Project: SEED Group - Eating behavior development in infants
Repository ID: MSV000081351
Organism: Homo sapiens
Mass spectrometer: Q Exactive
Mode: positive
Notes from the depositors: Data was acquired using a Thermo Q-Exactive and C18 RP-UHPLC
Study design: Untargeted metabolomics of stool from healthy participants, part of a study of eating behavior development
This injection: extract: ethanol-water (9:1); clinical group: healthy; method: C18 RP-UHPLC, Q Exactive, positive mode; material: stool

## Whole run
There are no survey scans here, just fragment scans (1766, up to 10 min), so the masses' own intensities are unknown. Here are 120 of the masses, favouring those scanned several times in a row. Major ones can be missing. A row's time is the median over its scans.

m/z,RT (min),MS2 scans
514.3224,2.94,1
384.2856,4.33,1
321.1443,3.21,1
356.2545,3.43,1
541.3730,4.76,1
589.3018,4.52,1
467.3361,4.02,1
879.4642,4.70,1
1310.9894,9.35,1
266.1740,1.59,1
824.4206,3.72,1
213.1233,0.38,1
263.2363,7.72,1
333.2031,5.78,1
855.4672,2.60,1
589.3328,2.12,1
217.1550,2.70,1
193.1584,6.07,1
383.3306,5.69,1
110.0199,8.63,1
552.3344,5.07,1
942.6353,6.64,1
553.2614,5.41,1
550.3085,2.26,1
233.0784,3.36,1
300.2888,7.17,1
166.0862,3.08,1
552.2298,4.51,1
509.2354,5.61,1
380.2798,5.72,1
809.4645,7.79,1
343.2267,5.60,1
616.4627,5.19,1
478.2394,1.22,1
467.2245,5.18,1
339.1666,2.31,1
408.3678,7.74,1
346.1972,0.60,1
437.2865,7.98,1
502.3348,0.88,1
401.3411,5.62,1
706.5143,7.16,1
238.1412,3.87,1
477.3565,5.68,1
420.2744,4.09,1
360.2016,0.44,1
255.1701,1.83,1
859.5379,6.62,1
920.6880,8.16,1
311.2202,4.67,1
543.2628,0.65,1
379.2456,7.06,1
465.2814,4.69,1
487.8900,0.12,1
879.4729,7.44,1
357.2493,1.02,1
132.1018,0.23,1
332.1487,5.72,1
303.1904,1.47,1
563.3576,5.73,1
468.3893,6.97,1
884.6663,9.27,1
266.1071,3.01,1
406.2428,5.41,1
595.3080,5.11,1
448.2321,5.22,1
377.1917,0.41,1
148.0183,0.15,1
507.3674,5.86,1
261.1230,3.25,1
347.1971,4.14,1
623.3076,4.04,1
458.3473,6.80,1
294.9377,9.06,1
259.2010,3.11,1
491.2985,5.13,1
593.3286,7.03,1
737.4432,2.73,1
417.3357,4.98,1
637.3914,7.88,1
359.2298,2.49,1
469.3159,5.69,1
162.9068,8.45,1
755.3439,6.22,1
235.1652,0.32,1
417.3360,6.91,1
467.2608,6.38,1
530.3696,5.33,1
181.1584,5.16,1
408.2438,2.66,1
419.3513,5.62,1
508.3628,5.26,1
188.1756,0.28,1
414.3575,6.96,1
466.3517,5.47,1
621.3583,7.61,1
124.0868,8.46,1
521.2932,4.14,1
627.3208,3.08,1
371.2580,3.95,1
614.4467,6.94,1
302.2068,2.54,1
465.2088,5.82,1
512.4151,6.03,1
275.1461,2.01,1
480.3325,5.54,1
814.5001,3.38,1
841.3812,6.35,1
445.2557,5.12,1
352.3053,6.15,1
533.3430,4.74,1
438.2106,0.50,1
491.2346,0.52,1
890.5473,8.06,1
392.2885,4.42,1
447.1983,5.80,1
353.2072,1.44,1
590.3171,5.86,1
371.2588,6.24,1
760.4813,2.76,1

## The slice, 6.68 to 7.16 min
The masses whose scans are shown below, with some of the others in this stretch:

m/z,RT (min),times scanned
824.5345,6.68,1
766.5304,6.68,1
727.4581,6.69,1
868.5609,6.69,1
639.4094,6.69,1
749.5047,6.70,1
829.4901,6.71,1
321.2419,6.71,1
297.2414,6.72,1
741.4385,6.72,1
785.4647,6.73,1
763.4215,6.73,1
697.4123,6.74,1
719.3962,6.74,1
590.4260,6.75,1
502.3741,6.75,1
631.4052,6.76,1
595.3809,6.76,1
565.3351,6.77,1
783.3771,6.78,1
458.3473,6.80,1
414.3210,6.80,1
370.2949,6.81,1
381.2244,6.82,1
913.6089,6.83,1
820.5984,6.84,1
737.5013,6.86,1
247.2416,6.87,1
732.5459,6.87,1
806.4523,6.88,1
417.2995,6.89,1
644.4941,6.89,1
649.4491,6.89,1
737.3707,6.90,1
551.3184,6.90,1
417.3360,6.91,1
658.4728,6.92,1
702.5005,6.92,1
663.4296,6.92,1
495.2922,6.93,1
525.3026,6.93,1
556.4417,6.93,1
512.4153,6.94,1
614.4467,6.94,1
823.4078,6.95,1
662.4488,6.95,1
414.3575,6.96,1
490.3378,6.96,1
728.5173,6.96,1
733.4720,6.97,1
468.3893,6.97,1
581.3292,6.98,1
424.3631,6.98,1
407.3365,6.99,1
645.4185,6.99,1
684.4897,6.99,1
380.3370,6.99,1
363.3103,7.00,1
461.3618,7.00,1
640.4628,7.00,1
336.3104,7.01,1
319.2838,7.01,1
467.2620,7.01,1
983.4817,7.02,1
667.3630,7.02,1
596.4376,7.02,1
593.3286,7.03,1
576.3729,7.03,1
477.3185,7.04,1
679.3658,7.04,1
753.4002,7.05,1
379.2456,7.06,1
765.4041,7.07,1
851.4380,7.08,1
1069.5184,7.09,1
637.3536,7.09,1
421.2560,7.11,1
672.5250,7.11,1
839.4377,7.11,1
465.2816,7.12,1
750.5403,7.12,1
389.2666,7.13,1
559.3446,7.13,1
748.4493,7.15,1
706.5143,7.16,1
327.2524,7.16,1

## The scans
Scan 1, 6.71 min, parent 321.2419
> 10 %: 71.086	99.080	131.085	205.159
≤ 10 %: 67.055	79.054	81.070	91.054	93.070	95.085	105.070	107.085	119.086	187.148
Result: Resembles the [M+H]+ spectrum of FA 18:3;O (m/z 295.2268); the precursor differs by +C2H2. Formula C20H32O3, [M+H]+. Likely change: C2H2 more (two carbons and a double bond). Treat the relationship as a lead only.

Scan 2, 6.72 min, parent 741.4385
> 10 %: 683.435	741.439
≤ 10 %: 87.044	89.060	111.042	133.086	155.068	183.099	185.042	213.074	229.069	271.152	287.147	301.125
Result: Assigned product ions: 111.042 C4H8NaO2+, 89.060 C4H9O2+. Ion C37H66NaO13+, likely [M+Na]+ of C37H66O13; structure open.
Chance of each structure for C37H66O13 [M+Na]+:
  CCCCCCCCCc1ccc(OCCOCCOCCOCCOCCOCCOCCOCCOCCOCCOCC(=O)O)cc1: 44%
  CCC(C)CCC(CC)c1ccc(OCCOCCOCCOCCOCCOCCOCCOCCOCCOCCOCC(=O)O)cc1: 5%
  something else: 51%

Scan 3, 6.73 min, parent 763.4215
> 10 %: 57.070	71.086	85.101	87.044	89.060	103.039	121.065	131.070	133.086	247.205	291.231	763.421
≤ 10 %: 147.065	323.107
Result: Elutes with scan 2, and the two masses fit one molecule, C37H66O13, as [M+Na]+ there and [M+2Na-H]+ here. Going by this scan only: Low-mass fragments fit 103.039 C4H7O3+, 89.060 C4H9O2+, 87.044 C4H7O2+, 85.101 C6H13+, 71.086 C5H11+.

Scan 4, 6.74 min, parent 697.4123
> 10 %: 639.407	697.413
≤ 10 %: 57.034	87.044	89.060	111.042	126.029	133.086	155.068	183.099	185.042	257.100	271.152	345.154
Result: Fragments: 111.042 C4H8NaO2+, 89.060 C4H9O2+. Ion C35H62NaO12+, likely [M+Na]+ of C35H62O12; structure open.
Chance of each structure for C35H62O12 [M+Na]+:
  CCCCCCCCCc1ccc(OCCOCCOCCOCCOCCOCCOCCOCCOCCOCC(=O)O)cc1: 12%
  CC(C)(C)CC(C)(C)c1ccc(OCCOCCCOCCOCCOCCOCCOCCOCCOCCOCC(=O)O)cc1 (in silico): 3%
  something else: 85%

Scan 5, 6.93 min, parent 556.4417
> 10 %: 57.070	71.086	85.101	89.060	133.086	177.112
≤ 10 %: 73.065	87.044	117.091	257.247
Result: Likely Octaethylene glycol monododecyl ether, CCCCCCCCCCCCOCCOCCOCCOCCOCCOCCOCCOCCO or a close isomer (C28H58O9, [M+NH4]+). Class: Organooxygen compounds.

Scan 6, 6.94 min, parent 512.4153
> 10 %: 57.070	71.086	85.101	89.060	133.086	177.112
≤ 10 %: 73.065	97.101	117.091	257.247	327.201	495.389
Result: Fragment formulas: 133.086 C6H13O3+, 89.060 C4H9O2+, 71.086 C5H11+, 57.070 C4H9+. Tentatively Dodecylheptaglycol, CCCCCCCCCCCCOCCOCCOCCOCCOCCOCCOCCO or a related isomer (C26H54O8, [M+NH4]+). Class: Organooxygen compounds.

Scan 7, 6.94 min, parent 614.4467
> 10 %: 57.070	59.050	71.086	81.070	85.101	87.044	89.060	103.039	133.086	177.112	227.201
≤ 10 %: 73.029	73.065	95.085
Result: Likely CCCCCCCCCCCCOCCOCCOCCOCCOCCOCCOCCOCCOCC(=O)O or a close isomer (C30H60O11, [M+NH4]+). Class: Carboxylic acids and derivatives.

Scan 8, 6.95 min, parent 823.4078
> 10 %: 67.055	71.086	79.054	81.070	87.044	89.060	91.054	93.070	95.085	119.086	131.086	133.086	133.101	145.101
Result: Low-mass fragments fit 133.086 C6H13O3+, 93.070 C7H9+, 89.060 C4H9O2+, 87.044 C4H7O2+, 81.070 C6H9+.

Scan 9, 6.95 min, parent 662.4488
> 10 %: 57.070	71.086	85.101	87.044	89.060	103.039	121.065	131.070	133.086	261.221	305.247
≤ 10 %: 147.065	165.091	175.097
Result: Low-mass fragments fit 133.086 C6H13O3+, 103.039 C4H7O3+, 89.060 C4H9O2+, 87.044 C4H7O2+, 71.086 C5H11+. Candidate ion formulas, none certain: C34H64NO11+, score 0.23.

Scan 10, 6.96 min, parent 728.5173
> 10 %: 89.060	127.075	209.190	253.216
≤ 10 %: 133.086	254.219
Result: Low-mass fragments fit 133.086 C6H13O3+, 127.075 C7H11O2+, 89.060 C4H9O2+.

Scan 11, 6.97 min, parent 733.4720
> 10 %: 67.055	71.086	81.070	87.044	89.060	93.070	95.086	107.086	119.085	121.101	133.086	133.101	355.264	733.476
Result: Low-mass fragments fit 133.086 C6H13O3+, 89.060 C4H9O2+, 87.044 C4H7O2+, 81.070 C6H9+, 71.086 C5H11+. Candidate ion formulas, none certain: C38H69O13+, score 0.59. Top candidate: [M+H]+ of C38H68O13.

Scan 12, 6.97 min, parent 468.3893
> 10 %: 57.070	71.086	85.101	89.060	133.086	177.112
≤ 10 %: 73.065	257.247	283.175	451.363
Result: Assigned product ions: 451.363 C24H51O7+, 283.175 C12H27O7+, 257.247 C16H33O2+, 85.101 C6H13+, 71.086 C5H11+, 57.070 C4H9+. Tentatively Hexaethylene glycol monododecyl ether, CCCCCCCCCCCCOCCOCCOCCOCCOCCOCCO or a related isomer (C24H50O7, [M+NH4]+). Class: Organooxygen compounds.

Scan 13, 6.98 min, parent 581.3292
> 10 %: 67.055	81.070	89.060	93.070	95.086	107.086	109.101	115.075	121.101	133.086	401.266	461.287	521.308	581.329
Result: Neutral losses: C2H4O2 to 521.308, C6H12O6 to 401.266. Best ion formula, uncertain: C29H50NaO10+. Another ion of the same compound would help confirm this.

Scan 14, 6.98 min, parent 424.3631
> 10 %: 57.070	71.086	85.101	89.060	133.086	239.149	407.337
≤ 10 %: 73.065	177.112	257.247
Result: Neutral losses: NH3 to 407.337. Tentatively Laureth-5, CCCCCCCCCCCCOCCOCCOCCOCCOCCO or a related isomer (C22H46O6, [M+NH4]+). Class: Organooxygen compounds.

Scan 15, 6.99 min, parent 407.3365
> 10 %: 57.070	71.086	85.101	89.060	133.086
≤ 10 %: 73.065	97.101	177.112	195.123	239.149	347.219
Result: Comes out with scan 14, and together they fit one molecule, C22H46O6, as [M+NH4]+ there and [M+H]+ here. Putatively Laureth-5 (C22H46O6, [M+H]+): CCCCCCCCCCCCOCCOCCOCCOCCOCCO The spectrum does not place double bonds or branches. Compound class: Organic oxygen compounds / Organooxygen compounds.

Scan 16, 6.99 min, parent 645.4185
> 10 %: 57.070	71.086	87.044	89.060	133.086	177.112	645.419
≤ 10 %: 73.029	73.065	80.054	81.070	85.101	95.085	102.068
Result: Low-mass fragments fit 133.086 C6H13O3+, 89.060 C4H9O2+, 87.044 C4H7O2+, 71.086 C5H11+, 57.070 C4H9+. Candidate ion formulas, none certain: C34H61O11+, score 0.22.

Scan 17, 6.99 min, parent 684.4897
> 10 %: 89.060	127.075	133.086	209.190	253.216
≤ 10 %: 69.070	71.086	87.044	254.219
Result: Low-mass fragments fit 133.086 C6H13O3+, 127.075 C7H11O2+, 89.060 C4H9O2+, 87.044 C4H7O2+. Candidate ion formulas, none certain: C34H70NO12+, score 0.47.

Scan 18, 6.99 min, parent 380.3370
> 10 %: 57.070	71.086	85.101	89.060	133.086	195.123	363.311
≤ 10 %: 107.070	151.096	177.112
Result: Neutral losses: NH3 to 363.311. Peaks explained: 363.311 C20H43O5+, 195.123 C8H19O5+, 71.086 C5H11+, 57.070 C4H9+. Likely 3,6,9,12-Tetraoxatetracosan-1-ol, CCCCCCCCCCCCOCCOCCOCCOCCO or a close isomer (C20H42O5, [M+NH4]+). Class: Organooxygen compounds.

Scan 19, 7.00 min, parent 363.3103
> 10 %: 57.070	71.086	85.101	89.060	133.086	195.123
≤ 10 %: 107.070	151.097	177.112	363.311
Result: Comes out with scan 18, and together they fit one molecule, C20H42O5, as [M+NH4]+ there and [M+H]+ here. Neutral formula C20H42O5 ([M+H]+); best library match 3,6,9,12-Tetraoxatetracosan-1-ol, SMILES CCCCCCCCCCCCOCCOCCOCCOCCO. Chain isomers are possible.

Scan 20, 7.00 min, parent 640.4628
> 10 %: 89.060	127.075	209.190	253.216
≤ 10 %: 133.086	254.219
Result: Best ion formula, uncertain: C32H66NO11+. Another ion of the same compound would help confirm this.

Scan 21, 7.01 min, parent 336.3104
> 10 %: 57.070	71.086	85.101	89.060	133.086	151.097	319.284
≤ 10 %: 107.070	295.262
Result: Neutral losses: NH3 to 319.284. Likely Triethylene Glycol Monododecyl Ether, CCCCCCCCCCCCOCCOCCOCCO or a close isomer (C18H38O4, [M+NH4]+). Class: Organooxygen compounds.

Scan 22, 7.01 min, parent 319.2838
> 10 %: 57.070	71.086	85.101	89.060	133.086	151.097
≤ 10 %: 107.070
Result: Appears at about the same time as scan 21, and together they fit one molecule, C18H38O4, as [M+NH4]+ there and [M+H]+ here. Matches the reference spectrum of Triethylene Glycol Monododecyl Ether. Formula C18H38O4, ion [M+H]+, structure CCCCCCCCCCCCOCCOCCOCCO. Chain, branch and double-bond positions are not determined.

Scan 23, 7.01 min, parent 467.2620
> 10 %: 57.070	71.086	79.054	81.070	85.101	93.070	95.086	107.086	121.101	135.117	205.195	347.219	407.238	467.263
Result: Assigned product ions: 407.238 C21H36NaO6+, 205.195 C15H25+. Ion C23H40NaO8+, likely [M+Na]+ of C23H40O8; structure open.

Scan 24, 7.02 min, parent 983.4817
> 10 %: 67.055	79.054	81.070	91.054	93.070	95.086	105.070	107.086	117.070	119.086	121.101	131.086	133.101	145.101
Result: Low-mass fragments fit 95.086 C7H11+, 93.070 C7H9+, 91.054 C7H7+, 81.070 C6H9+, 79.054 C6H7+.

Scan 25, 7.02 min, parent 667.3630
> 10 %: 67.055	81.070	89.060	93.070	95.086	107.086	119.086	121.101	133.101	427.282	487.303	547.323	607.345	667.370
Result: Low-mass fragments fit 107.086 C8H11+, 95.086 C7H11+, 93.070 C7H9+, 89.060 C4H9O2+, 81.070 C6H9+. Candidate ion formulas, none certain: C30H55N2O14+, score 0.10.

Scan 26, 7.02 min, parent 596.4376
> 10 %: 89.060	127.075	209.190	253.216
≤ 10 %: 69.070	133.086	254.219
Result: Assigned ions: 253.216 C16H29O2+, 209.190 C14H25O+, 89.060 C4H9O2+. Ion C30H62NO10+, likely [M+NH4]+ of C30H58O10; structure open.
Chance of each structure for C30H58O10 [M+NH4]+:
  CCCCCCCCCCCC=CC(=O)OCCOCCOCCOCCOCCOCCOCCOCCO (in silico): 10%
  something else: 90%

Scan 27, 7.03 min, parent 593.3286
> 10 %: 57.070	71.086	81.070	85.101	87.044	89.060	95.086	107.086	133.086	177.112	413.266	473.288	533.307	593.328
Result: Neutral losses: C2H4O2 to 533.307, C6H12O6 to 413.266. Low-mass fragments fit 133.086 C6H13O3+, 89.060 C4H9O2+, 87.044 C4H7O2+, 81.070 C6H9+, 71.086 C5H11+. Candidate ion formulas, none certain: C30H50NaO10+, score 0.22.

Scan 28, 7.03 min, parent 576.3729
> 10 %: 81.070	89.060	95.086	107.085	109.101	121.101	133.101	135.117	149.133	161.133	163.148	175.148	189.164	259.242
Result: Assigned product ions: 259.242 C19H31+, 95.086 C7H11+, 81.070 C6H9+. Best ion formula, uncertain: C29H54NO10+.

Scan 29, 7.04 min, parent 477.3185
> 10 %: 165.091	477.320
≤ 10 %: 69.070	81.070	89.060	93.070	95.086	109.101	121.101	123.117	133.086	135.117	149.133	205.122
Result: Low-mass fragments fit 133.086 C6H13O3+, 95.086 C7H11+, 89.060 C4H9O2+, 81.070 C6H9+, 69.070 C5H9+. Candidate ion formulas, none certain: C26H46NaO6+, score 0.20; C28H45O6+, score 0.13.

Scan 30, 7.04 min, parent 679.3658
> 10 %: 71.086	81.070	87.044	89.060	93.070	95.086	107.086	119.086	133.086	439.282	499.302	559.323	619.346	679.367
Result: Neutral losses: C2H4O2 to 619.346, C6H12O6 to 499.302. Low-mass fragments fit 133.086 C6H13O3+, 95.086 C7H11+, 89.060 C4H9O2+, 87.044 C4H7O2+, 81.070 C6H9+. Candidate ion formulas, none certain: C31H55N2O14+, score 0.14.

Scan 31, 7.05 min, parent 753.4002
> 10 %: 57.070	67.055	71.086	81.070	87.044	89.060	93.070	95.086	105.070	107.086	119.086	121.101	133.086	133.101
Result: Low-mass fragments fit 133.086 C6H13O3+, 95.086 C7H11+, 93.070 C7H9+, 89.060 C4H9O2+, 81.070 C6H9+.

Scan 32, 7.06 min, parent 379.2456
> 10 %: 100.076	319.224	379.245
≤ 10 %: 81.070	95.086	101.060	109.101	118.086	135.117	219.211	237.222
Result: Neutral losses: C2H4O2 to 319.224. Best ion formula, uncertain: C20H36NaO5+. This scan alone may not settle the call. Much of the strong signal is not assigned to this ion.

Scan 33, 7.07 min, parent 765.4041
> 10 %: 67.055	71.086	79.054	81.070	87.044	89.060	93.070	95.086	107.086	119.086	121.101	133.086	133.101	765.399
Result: Low-mass fragments fit 133.086 C6H13O3+, 95.086 C7H11+, 93.070 C7H9+, 89.060 C4H9O2+, 87.044 C4H7O2+.

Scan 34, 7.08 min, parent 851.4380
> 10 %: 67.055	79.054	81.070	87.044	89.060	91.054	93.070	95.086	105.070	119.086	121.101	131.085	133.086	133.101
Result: Low-mass fragments fit 133.086 C6H13O3+, 93.070 C7H9+, 89.060 C4H9O2+, 87.044 C4H7O2+, 81.070 C6H9+.

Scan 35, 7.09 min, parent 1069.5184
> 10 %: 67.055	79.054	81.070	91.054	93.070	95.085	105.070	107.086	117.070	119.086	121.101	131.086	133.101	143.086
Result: Ion C51H82NaO22+, likely [M+Na]+ of C51H82O22; structure open. Another ion of the same compound would help confirm this.

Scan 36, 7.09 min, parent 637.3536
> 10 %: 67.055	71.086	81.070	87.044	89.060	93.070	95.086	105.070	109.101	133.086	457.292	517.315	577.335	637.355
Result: Neutral losses: C2H4O2 to 577.335, C6H12O6 to 457.292. Low-mass fragments fit 133.086 C6H13O3+, 95.086 C7H11+, 89.060 C4H9O2+, 87.044 C4H7O2+, 81.070 C6H9+. Candidate ion formulas, none certain: C29H53N2O13+, score 0.14.

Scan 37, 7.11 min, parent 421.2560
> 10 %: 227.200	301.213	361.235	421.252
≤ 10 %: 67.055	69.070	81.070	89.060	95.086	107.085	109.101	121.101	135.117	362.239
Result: Neutral losses: C2H4O2 to 361.235. Low-mass fragments fit 109.101 C8H13+, 107.085 C8H11+, 95.086 C7H11+, 81.070 C6H9+, 69.070 C5H9+. Candidate ion formulas, none certain: C22H38NaO6+, score 0.17.

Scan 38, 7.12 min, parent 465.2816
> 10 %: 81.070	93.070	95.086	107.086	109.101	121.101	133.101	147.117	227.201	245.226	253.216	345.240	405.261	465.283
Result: Neutral losses: C2H4O2 to 405.261. Low-mass fragments fit 133.101 C10H13+, 107.086 C8H11+, 95.086 C7H11+, 93.070 C7H9+, 81.070 C6H9+. Candidate ion formulas, none certain: C24H42NaO7+, score 0.20.

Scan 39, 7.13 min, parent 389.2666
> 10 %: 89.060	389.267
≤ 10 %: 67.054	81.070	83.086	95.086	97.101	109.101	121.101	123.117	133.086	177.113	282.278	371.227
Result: Low-mass fragments fit 133.086 C6H13O3+, 109.101 C8H13+, 95.086 C7H11+, 89.060 C4H9O2+, 81.070 C6H9+.

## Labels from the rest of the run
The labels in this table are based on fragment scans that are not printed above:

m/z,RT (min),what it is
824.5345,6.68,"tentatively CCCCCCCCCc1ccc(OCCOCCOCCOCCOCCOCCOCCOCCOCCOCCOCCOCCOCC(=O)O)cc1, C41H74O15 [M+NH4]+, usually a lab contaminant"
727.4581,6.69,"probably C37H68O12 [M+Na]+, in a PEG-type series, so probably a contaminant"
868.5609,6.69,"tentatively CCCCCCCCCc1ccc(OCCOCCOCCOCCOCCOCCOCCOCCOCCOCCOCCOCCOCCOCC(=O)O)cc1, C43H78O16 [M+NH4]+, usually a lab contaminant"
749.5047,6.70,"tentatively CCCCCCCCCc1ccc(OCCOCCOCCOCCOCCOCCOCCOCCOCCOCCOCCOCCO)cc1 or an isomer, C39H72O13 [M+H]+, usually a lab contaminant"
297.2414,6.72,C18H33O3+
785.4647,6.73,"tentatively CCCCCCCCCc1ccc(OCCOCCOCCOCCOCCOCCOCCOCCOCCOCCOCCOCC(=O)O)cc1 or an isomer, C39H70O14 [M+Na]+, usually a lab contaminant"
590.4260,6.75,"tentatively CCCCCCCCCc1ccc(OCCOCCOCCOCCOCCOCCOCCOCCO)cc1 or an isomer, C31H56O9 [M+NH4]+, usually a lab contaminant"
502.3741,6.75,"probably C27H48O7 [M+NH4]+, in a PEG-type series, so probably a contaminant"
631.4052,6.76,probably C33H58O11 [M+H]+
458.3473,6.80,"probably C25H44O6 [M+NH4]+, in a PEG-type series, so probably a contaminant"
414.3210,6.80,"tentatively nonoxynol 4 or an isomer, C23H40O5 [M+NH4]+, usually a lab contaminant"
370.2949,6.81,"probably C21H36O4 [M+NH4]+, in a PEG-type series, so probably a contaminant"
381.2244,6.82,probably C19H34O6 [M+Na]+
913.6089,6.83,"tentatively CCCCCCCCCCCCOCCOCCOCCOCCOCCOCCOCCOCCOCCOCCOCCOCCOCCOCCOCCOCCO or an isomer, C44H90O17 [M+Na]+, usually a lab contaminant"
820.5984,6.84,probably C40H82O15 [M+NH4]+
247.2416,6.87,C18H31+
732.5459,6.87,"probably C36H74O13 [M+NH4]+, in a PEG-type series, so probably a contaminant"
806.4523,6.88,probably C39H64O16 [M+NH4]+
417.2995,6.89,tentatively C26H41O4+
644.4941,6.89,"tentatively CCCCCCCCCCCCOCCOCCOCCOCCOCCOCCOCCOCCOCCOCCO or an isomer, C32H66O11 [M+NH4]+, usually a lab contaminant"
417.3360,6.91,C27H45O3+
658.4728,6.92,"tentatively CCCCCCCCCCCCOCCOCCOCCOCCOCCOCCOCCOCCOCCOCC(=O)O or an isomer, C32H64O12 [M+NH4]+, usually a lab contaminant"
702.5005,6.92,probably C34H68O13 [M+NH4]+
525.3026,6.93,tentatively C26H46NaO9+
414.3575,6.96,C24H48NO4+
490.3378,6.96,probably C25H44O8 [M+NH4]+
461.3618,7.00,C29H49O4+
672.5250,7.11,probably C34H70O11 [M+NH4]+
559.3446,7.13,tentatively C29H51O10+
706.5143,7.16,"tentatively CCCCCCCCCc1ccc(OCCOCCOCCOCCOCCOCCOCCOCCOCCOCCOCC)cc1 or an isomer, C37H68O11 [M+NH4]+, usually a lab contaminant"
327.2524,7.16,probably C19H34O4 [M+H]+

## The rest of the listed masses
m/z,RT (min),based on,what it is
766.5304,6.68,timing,"probably [M+NH4]+ of the molecule that gives 749.5047 (C39H72O13), usually a lab contaminant"
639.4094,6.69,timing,probably [M+H-2H2O]+ of the molecule that gives 697.4123 (C35H62O12)
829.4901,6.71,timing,"probably [M+Na]+ of the molecule that gives 824.5345 (C41H74O15), usually a lab contaminant"
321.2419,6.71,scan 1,probably C20H32O3 [M+H]+
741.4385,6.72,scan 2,probably C37H66O13 [M+Na]+
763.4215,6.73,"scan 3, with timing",probably [M+2Na-H]+ of the molecule that gives 741.4385 (C37H66O13)
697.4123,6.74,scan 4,probably C35H62O12 [M+Na]+
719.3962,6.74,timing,probably [M+2Na-H]+ of the molecule that gives 697.4123 (C35H62O12)
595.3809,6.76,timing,"probably [M+Na]+ of the molecule that gives 590.4260 (tentatively CCCCCCCCCc1ccc(OCCOCCOCCOCCOCCOCCOCCOCCO)cc1 or an isomer), usually a lab contaminant"
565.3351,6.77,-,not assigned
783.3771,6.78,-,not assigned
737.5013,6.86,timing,"probably [M+Na]+ of the molecule that gives 732.5459 (C36H74O13), in a PEG-type series, so probably a contaminant"
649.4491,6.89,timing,"probably [M+Na]+ of the molecule that gives 644.4941 (tentatively CCCCCCCCCCCCOCCOCCOCCOCCOCCOCCOCCOCCOCCOCCO or an isomer), usually a lab contaminant"
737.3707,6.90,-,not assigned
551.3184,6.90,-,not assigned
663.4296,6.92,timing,"probably [M+Na]+ of the molecule that gives 658.4728 (C32H64O12), usually a lab contaminant"
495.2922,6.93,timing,probably [M+Na]+ of the molecule that gives 490.3378 (C25H44O8)
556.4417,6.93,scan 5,"likely Octaethylene glycol monododecyl ether or an isomer, C28H58O9 [M+NH4]+, usually a lab contaminant"
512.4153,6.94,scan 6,"tentatively Dodecylheptaglycol or an isomer, C26H54O8 [M+NH4]+, usually a lab contaminant"
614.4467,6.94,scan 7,"likely CCCCCCCCCCCCOCCOCCOCCOCCOCCOCCOCCOCCOCC(=O)O or an isomer, C30H60O11 [M+NH4]+, usually a lab contaminant"
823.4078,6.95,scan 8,not assigned
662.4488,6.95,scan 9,not assigned
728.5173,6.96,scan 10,not assigned
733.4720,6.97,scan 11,not assigned
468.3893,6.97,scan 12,"tentatively Hexaethylene glycol monododecyl ether or an isomer, C24H50O7 [M+NH4]+, usually a lab contaminant"
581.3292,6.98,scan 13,tentatively C29H50NaO10+
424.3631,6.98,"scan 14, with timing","probably [M+NH4]+ of the molecule that gives 407.3365 (putatively Laureth-5 or an isomer), usually a lab contaminant"
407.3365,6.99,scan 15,"putatively Laureth-5 or an isomer, C22H46O6 [M+H]+, usually a lab contaminant"
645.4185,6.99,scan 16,not assigned
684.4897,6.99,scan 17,not assigned
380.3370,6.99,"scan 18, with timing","probably [M+NH4]+ of the molecule that gives 363.3103 (putatively 3,6,9,12-Tetraoxatetracosan-1-ol or an isomer), usually a lab contaminant"
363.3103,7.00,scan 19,"putatively 3,6,9,12-Tetraoxatetracosan-1-ol or an isomer, C20H42O5 [M+H]+, usually a lab contaminant"
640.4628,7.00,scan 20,tentatively C32H66NO11+
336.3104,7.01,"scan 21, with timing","probably [M+NH4]+ of the molecule that gives 319.2838 (putatively Triethylene Glycol Monododecyl Ether or an isomer), usually a lab contaminant"
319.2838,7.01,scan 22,"putatively Triethylene Glycol Monododecyl Ether or an isomer, C18H38O4 [M+H]+, usually a lab contaminant"
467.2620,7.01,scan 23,probably C23H40O8 [M+Na]+
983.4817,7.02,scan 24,not assigned
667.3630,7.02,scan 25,not assigned
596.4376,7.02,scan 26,probably C30H58O10 [M+NH4]+
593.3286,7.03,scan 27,not assigned
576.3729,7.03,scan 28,tentatively C29H54NO10+
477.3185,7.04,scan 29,not assigned
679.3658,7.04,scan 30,not assigned
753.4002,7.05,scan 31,not assigned
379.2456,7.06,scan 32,tentatively C20H36NaO5+ (the spectrum may be mixed)
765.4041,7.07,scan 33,not assigned
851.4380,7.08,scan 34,not assigned
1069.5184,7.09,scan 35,probably C51H82O22 [M+Na]+
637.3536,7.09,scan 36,not assigned
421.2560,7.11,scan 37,not assigned
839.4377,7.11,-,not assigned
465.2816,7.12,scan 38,not assigned
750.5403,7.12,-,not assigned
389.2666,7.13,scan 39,not assigned
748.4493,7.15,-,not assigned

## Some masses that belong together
- At 6.68 min, 2 masses probably come from one molecule, tentatively CCCCCCCCCc1ccc(OCCOCCOCCOCCOCCOCCOCCOCCOCCOCCOCCOCCOCC(=O)O)cc1 (C41H74O15), usually a lab contaminant: 824.5345 [M+NH4]+ and 829.4901 [M+Na]+.
- At 6.70 min, 2 masses probably come from one molecule, tentatively CCCCCCCCCc1ccc(OCCOCCOCCOCCOCCOCCOCCOCCOCCOCCOCCOCCO)cc1 or an isomer (C39H72O13), usually a lab contaminant: 749.5047 [M+H]+ and 766.5304 [M+NH4]+.
- At 6.72 min, 2 masses probably come from one molecule, C37H66O13: 741.4385 [M+Na]+ and 763.4215 [M+2Na-H]+.
- At 6.74 min, 3 masses probably come from one molecule, C35H62O12: 697.4123 [M+Na]+, 639.4094 [M+H-2H2O]+ and 719.3962 [M+2Na-H]+.
- At 6.75 min, 2 masses probably come from one molecule, tentatively CCCCCCCCCc1ccc(OCCOCCOCCOCCOCCOCCOCCOCCO)cc1 or an isomer (C31H56O9), usually a lab contaminant: 590.4260 [M+NH4]+ and 595.3809 [M+Na]+.
- At 6.87 min, 2 masses probably come from one molecule, C36H74O13, in a PEG-type series, so probably a contaminant: 732.5459 [M+NH4]+ and 737.5013 [M+Na]+.
- At 6.89 min, 2 masses probably come from one molecule, tentatively CCCCCCCCCCCCOCCOCCOCCOCCOCCOCCOCCOCCOCCOCCO or an isomer (C32H66O11), usually a lab contaminant: 644.4941 [M+NH4]+ and 649.4491 [M+Na]+.
- At 6.92 min, 2 masses probably come from one molecule, tentatively CCCCCCCCCCCCOCCOCCOCCOCCOCCOCCOCCOCCOCCOCC(=O)O or an isomer (C32H64O12), usually a lab contaminant: 658.4728 [M+NH4]+ and 663.4296 [M+Na]+.
- At 6.96 min, 2 masses probably come from one molecule, C25H44O8: 490.3378 [M+NH4]+ and 495.2922 [M+Na]+.
- At 6.99 min, 2 masses probably come from one molecule, putatively Laureth-5 or an isomer (C22H46O6), usually a lab contaminant: 407.3365 [M+H]+ and 424.3631 [M+NH4]+.
- At 7.00 min, 2 masses probably come from one molecule, putatively 3,6,9,12-Tetraoxatetracosan-1-ol or an isomer (C20H42O5), usually a lab contaminant: 363.3103 [M+H]+ and 380.3370 [M+NH4]+.
- At 7.01 min, 2 masses probably come from one molecule, putatively Triethylene Glycol Monododecyl Ether or an isomer (C18H38O4), usually a lab contaminant: 319.2838 [M+H]+ and 336.3104 [M+NH4]+.